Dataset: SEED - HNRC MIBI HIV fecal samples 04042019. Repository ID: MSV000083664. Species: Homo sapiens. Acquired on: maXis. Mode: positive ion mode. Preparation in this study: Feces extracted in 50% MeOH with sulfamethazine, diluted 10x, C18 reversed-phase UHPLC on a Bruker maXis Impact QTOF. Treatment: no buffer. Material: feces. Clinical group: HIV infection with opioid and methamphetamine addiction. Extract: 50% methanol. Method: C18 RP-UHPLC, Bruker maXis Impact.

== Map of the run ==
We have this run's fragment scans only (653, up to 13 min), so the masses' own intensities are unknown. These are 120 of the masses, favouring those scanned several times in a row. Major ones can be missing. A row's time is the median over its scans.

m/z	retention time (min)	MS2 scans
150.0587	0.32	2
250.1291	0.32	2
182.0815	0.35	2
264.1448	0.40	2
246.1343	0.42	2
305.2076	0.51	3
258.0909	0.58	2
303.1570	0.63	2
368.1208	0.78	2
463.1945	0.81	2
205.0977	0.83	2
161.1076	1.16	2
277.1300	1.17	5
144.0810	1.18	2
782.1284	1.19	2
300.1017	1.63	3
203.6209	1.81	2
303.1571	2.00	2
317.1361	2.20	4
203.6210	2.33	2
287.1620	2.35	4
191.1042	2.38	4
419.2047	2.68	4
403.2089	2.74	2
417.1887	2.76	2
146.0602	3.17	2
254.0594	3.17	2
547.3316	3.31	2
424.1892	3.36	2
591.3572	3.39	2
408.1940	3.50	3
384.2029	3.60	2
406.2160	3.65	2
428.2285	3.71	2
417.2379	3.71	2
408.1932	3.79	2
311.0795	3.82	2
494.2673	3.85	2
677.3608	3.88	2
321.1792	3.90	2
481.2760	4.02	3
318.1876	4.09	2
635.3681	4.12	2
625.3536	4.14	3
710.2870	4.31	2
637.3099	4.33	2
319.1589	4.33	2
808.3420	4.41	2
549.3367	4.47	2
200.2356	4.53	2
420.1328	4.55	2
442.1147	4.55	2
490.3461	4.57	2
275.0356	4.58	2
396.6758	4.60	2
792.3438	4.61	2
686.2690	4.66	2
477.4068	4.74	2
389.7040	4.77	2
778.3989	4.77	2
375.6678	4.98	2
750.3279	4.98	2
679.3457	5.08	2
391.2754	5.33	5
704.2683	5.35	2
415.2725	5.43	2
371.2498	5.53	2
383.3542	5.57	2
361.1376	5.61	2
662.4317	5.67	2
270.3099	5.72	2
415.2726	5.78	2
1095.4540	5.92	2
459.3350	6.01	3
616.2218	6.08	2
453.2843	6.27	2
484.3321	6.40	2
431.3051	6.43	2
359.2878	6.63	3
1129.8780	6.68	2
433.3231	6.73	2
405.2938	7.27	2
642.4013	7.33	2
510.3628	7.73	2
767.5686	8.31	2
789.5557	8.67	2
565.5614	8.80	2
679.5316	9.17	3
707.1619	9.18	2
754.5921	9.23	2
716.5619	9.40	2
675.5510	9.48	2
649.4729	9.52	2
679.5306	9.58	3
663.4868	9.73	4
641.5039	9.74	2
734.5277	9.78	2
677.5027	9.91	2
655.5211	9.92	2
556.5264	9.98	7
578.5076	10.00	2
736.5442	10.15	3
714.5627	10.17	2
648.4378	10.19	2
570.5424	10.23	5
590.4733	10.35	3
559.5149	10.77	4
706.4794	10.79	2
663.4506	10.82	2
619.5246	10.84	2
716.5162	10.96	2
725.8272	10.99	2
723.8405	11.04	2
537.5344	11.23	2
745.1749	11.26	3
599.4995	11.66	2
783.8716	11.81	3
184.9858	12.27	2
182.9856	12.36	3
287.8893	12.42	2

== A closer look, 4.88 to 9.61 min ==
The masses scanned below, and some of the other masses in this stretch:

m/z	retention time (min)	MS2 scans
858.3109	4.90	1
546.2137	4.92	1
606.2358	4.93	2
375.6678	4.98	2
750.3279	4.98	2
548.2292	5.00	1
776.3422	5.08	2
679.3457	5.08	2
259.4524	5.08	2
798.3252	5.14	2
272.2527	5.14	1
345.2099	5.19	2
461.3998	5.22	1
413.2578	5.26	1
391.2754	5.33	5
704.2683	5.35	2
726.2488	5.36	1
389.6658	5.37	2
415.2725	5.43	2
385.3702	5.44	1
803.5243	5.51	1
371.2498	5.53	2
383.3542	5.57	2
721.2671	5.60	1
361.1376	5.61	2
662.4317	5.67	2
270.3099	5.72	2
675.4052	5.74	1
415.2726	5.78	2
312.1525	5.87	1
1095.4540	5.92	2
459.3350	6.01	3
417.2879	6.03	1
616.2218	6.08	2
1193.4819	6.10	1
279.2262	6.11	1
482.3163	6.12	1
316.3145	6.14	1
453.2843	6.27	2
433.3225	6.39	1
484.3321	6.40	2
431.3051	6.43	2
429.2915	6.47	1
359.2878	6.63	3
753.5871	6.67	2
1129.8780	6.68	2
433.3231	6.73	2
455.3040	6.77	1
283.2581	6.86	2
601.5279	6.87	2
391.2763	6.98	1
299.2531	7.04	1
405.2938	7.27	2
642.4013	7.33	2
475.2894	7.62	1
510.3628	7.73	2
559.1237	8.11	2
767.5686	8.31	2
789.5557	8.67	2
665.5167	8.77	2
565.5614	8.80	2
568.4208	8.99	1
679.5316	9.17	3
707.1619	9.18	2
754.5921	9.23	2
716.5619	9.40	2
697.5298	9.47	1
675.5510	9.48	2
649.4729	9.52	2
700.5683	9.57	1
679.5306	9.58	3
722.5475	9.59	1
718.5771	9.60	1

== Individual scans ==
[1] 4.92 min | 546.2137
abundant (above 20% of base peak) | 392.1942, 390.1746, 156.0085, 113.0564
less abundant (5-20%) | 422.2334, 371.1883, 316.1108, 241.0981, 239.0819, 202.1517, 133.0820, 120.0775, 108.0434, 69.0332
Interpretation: Unknown.

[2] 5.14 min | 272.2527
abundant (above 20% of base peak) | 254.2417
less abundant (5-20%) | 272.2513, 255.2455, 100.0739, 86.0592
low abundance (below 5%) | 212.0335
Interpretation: Losses from the precursor: H2O to 254.2417.

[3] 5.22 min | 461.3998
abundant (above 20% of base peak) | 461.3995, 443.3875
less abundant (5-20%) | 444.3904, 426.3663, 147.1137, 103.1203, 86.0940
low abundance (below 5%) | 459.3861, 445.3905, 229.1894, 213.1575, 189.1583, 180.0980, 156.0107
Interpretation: Ion C30H53O3+, likely [M+H]+ of C30H52O3; structure open.

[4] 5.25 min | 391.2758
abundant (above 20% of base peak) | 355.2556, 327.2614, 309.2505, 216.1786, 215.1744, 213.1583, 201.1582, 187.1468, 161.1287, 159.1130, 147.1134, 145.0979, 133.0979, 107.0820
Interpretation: Losses from the precursor: 2 H2O to 355.2556, CH2O2 + H2O to 327.2614.

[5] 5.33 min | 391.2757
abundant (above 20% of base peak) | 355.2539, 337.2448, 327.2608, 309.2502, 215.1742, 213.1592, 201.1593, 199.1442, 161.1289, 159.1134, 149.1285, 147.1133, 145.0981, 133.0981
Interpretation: Losses from the precursor: 2 H2O to 355.2539, 3 H2O to 337.2448, CH2O2 + H2O to 327.2608.

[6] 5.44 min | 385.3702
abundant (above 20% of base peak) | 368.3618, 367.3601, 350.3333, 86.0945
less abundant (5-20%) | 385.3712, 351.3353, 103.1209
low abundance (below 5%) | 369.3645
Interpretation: Losses from the precursor: H2O to 367.3601, H2O + NH3 to 350.3333.

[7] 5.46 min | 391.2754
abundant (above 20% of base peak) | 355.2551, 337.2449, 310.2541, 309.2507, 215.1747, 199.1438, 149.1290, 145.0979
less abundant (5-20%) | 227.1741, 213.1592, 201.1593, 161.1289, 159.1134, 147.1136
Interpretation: Losses from the precursor: 2 H2O to 355.2551, 3 H2O to 337.2449.

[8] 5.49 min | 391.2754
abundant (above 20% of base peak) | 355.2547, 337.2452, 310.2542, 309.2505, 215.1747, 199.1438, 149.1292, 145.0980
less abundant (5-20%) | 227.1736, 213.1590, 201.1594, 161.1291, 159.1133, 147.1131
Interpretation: Losses from the precursor: 2 H2O to 355.2547, 3 H2O to 337.2452.

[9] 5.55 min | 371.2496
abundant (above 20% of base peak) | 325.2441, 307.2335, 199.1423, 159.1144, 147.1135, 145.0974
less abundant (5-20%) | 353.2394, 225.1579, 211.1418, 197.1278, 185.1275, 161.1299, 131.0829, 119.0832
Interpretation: Losses from the precursor: H2O to 353.2394, CH2O2 to 325.2441, CH2O2 + H2O to 307.2335.

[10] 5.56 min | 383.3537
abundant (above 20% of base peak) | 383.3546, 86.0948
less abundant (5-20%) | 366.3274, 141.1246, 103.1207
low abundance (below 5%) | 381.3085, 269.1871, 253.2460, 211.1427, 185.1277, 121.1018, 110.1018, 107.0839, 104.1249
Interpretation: Losses from the precursor: NH3 to 366.3274. By mass alone: 121.1018 C9H13+.

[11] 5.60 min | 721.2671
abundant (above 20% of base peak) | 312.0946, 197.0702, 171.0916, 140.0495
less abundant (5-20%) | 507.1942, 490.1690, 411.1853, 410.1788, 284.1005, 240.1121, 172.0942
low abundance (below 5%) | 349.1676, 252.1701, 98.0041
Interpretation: Ion formula probably C36H45N6O4S3+.
Candidates for C36H44N6O4S3 [M+H]+, with the chance of each:
- CC(C)c1nc(CN(C)C(=O)N2CSCC2C(=O)NC(CCC(Cc2ccccc2)NC(=O)OCc2cncs2)Cc2ccccc2)cs1 0.40
- something else 0.60
Peaks:
- 171.0916 C11H11N2+
- 252.1701 C13H22N3O2+
- 312.0946 C12H18N5OS2+

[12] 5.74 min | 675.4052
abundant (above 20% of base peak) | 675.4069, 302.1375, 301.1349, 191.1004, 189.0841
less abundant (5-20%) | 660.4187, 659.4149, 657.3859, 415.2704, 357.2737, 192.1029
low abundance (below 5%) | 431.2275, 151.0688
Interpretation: Ion formula probably C40H60KO6+. Another ion of the same compound would help confirm this. Much of the strong signal is not assigned to this ion.

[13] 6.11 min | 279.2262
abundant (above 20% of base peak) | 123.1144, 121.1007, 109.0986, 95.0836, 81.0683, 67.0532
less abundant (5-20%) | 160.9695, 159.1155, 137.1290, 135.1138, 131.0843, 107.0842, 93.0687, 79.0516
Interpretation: No annotation.

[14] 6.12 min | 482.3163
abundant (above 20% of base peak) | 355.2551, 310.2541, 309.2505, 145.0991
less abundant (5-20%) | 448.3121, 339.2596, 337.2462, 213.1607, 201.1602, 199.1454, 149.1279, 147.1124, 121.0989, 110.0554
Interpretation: By mass alone: 149.1279 C6H17N2O2+.

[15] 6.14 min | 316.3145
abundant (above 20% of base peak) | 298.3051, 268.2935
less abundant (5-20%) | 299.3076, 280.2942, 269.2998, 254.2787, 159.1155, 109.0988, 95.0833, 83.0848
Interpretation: Losses from the precursor: H2O to 298.3051. By mass alone: 83.0848 C6H11+.

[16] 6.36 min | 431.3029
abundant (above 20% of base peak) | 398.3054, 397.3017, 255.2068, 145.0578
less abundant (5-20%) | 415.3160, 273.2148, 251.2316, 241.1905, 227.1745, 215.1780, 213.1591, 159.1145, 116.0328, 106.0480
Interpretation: No annotation.

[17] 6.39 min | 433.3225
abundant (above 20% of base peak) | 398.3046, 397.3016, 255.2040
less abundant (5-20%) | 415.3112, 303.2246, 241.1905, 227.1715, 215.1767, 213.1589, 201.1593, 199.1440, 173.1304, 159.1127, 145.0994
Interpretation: Losses from the precursor: H2O to 415.3112, 2 H2O to 397.3016.

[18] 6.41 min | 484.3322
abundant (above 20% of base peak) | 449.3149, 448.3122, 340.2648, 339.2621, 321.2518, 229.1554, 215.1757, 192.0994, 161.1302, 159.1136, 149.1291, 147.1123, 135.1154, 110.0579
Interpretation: Losses from the precursor: 2 H2O to 448.3122. By mass alone: 147.1123 C6H15N2O2+.

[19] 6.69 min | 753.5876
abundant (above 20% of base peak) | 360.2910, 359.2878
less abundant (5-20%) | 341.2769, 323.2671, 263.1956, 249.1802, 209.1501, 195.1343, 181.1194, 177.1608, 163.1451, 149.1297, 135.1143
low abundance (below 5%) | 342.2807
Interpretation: Formula candidates: C41H83N2NaO6P+ 0.09.

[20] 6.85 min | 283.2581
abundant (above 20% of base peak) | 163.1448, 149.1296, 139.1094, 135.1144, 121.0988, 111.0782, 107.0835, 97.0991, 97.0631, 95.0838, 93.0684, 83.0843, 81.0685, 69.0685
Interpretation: By mass alone: 83.0843 C6H11+.

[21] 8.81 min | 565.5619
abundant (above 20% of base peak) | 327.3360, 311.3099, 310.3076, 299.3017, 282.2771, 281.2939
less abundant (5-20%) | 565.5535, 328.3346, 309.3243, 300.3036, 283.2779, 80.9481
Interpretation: The ion is C36H73N2O2+.

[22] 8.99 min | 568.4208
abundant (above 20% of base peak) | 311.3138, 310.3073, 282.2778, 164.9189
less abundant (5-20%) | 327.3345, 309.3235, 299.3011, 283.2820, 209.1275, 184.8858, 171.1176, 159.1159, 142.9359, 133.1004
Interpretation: Ion formula probably C32H58NO7+. Much of the strong signal is not assigned to this ion.

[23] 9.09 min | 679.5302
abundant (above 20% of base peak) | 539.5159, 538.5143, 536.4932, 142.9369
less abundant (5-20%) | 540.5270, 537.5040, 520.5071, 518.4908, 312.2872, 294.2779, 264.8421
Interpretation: Reads as inorganic or metal-containing ion.

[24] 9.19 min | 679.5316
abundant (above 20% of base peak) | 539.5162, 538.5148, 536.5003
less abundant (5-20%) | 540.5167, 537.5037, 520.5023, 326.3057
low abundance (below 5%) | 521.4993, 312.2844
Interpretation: Reads as inorganic or metal-containing ion. This scan alone may not settle the call.

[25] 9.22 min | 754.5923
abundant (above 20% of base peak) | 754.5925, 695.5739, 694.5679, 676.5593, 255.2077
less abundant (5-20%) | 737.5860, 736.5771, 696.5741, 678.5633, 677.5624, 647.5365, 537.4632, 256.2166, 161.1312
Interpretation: Losses from the precursor: H2O to 736.5771, C2H4O2 to 694.5679.

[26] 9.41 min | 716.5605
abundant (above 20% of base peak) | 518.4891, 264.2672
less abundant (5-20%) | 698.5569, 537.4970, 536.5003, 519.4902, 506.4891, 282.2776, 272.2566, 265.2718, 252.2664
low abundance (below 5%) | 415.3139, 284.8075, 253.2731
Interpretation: Probably HexCer 34:1;O3, C40H77NO9, as [M+H]+.
Peaks:
- 252.2664 C17H34N+
- 264.2672 C18H34N+
- 272.2566 C16H34NO2+
- 282.2776 C18H36NO+
- 506.4891 C33H64NO2+
- 518.4891 C34H64NO2+
- 536.5003 C34H66NO3+
- 698.5569 C40H76NO8+ loss of H2O

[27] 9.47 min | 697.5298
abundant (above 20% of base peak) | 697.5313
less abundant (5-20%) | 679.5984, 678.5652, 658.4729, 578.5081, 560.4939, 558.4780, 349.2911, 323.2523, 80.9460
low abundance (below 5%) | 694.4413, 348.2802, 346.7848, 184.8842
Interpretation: Ion formula probably C42H72NaO6+. What was isolated is the M+2 isotope of that ion.

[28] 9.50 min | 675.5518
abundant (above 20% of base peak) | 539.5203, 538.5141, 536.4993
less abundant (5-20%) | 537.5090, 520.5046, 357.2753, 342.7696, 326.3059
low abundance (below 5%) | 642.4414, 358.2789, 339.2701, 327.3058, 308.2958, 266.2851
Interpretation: Ion formula probably C42H75O6+. This scan alone may not settle the call.
Peaks:
- 327.3058 C24H39+

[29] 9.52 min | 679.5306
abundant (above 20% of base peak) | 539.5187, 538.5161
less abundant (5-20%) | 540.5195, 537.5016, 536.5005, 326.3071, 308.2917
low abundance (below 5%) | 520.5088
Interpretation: Reads as inorganic or metal-containing ion.

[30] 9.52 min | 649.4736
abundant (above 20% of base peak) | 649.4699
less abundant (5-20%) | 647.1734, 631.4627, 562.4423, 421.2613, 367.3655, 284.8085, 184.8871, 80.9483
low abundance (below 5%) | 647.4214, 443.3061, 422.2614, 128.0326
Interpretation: Ion formula probably C35H66N2NaO7+. This scan alone may not settle the call.

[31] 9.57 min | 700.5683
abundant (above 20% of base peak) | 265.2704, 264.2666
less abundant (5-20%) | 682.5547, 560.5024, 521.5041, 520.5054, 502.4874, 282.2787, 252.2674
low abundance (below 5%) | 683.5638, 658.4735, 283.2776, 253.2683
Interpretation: Probably HexCer 34:1;O2, C40H77NO8, as [M+H]+.
Peaks:
- 252.2674 C17H34N+
- 264.2666 C18H34N+
- 282.2787 C18H36NO+
- 520.5054 C34H66NO2+
- 521.5041 C38H65+

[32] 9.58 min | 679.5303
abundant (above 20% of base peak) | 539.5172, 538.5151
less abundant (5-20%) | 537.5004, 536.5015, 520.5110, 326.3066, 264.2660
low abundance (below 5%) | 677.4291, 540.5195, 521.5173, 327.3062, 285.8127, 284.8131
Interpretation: Reads as inorganic or metal-containing ion.

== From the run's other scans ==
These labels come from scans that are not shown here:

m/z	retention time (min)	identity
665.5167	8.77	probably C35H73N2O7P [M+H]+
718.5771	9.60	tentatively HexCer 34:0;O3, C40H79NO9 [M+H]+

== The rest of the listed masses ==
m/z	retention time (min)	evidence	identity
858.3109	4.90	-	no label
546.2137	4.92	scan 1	no label
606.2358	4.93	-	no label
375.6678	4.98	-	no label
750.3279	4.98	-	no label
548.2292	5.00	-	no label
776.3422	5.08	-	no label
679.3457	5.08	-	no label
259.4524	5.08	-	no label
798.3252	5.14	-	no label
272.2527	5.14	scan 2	no label
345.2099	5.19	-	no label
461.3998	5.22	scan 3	probably C30H52O3 [M+H]+
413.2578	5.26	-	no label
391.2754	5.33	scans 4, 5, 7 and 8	no label
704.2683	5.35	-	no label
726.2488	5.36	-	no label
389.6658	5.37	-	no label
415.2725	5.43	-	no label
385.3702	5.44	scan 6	no label
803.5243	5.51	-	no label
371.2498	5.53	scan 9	no label
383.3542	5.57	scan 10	no label
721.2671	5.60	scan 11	tentatively C36H45N6O4S3+
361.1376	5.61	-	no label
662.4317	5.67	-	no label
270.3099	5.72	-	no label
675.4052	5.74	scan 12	tentatively C40H60KO6+ (the spectrum may be mixed)
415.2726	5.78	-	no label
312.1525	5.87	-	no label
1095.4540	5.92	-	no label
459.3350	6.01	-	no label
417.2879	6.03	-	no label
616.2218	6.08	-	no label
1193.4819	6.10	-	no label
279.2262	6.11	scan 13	no label
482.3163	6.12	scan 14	no label
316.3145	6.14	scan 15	no label
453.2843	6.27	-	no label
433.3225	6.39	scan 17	no label
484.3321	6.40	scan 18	no label
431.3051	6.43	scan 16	no label
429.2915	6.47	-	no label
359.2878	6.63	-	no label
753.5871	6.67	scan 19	no label
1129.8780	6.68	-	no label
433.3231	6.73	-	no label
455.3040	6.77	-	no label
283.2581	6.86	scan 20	no label
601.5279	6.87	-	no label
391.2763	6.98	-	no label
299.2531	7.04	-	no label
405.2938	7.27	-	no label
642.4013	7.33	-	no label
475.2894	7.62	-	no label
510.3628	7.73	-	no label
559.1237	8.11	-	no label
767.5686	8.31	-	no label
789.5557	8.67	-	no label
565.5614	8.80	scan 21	probably C36H73N2O2+
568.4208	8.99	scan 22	tentatively C32H58NO7+ (the spectrum may be mixed)
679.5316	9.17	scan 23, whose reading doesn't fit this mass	no label
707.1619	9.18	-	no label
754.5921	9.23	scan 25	no label
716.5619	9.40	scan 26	likely HexCer 34:1;O3, C40H77NO9 [M+H]+
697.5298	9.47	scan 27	perhaps an isotope peak of C42H72NaO6+
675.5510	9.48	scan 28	tentatively C42H75O6+
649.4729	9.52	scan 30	tentatively C35H66N2NaO7+
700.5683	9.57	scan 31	likely HexCer 34:1;O2, C40H77NO8 [M+H]+
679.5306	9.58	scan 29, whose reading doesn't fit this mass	no label
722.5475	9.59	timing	probably [M+Na]+ of the molecule that gives 700.5683 (likely HexCer 34:1;O2)

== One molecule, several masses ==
- At 9.57 min, 2 masses probably come from one molecule, likely HexCer 34:1;O2 (C40H77NO8): 700.5683 [M+H]+ and 722.5475 [M+Na]+.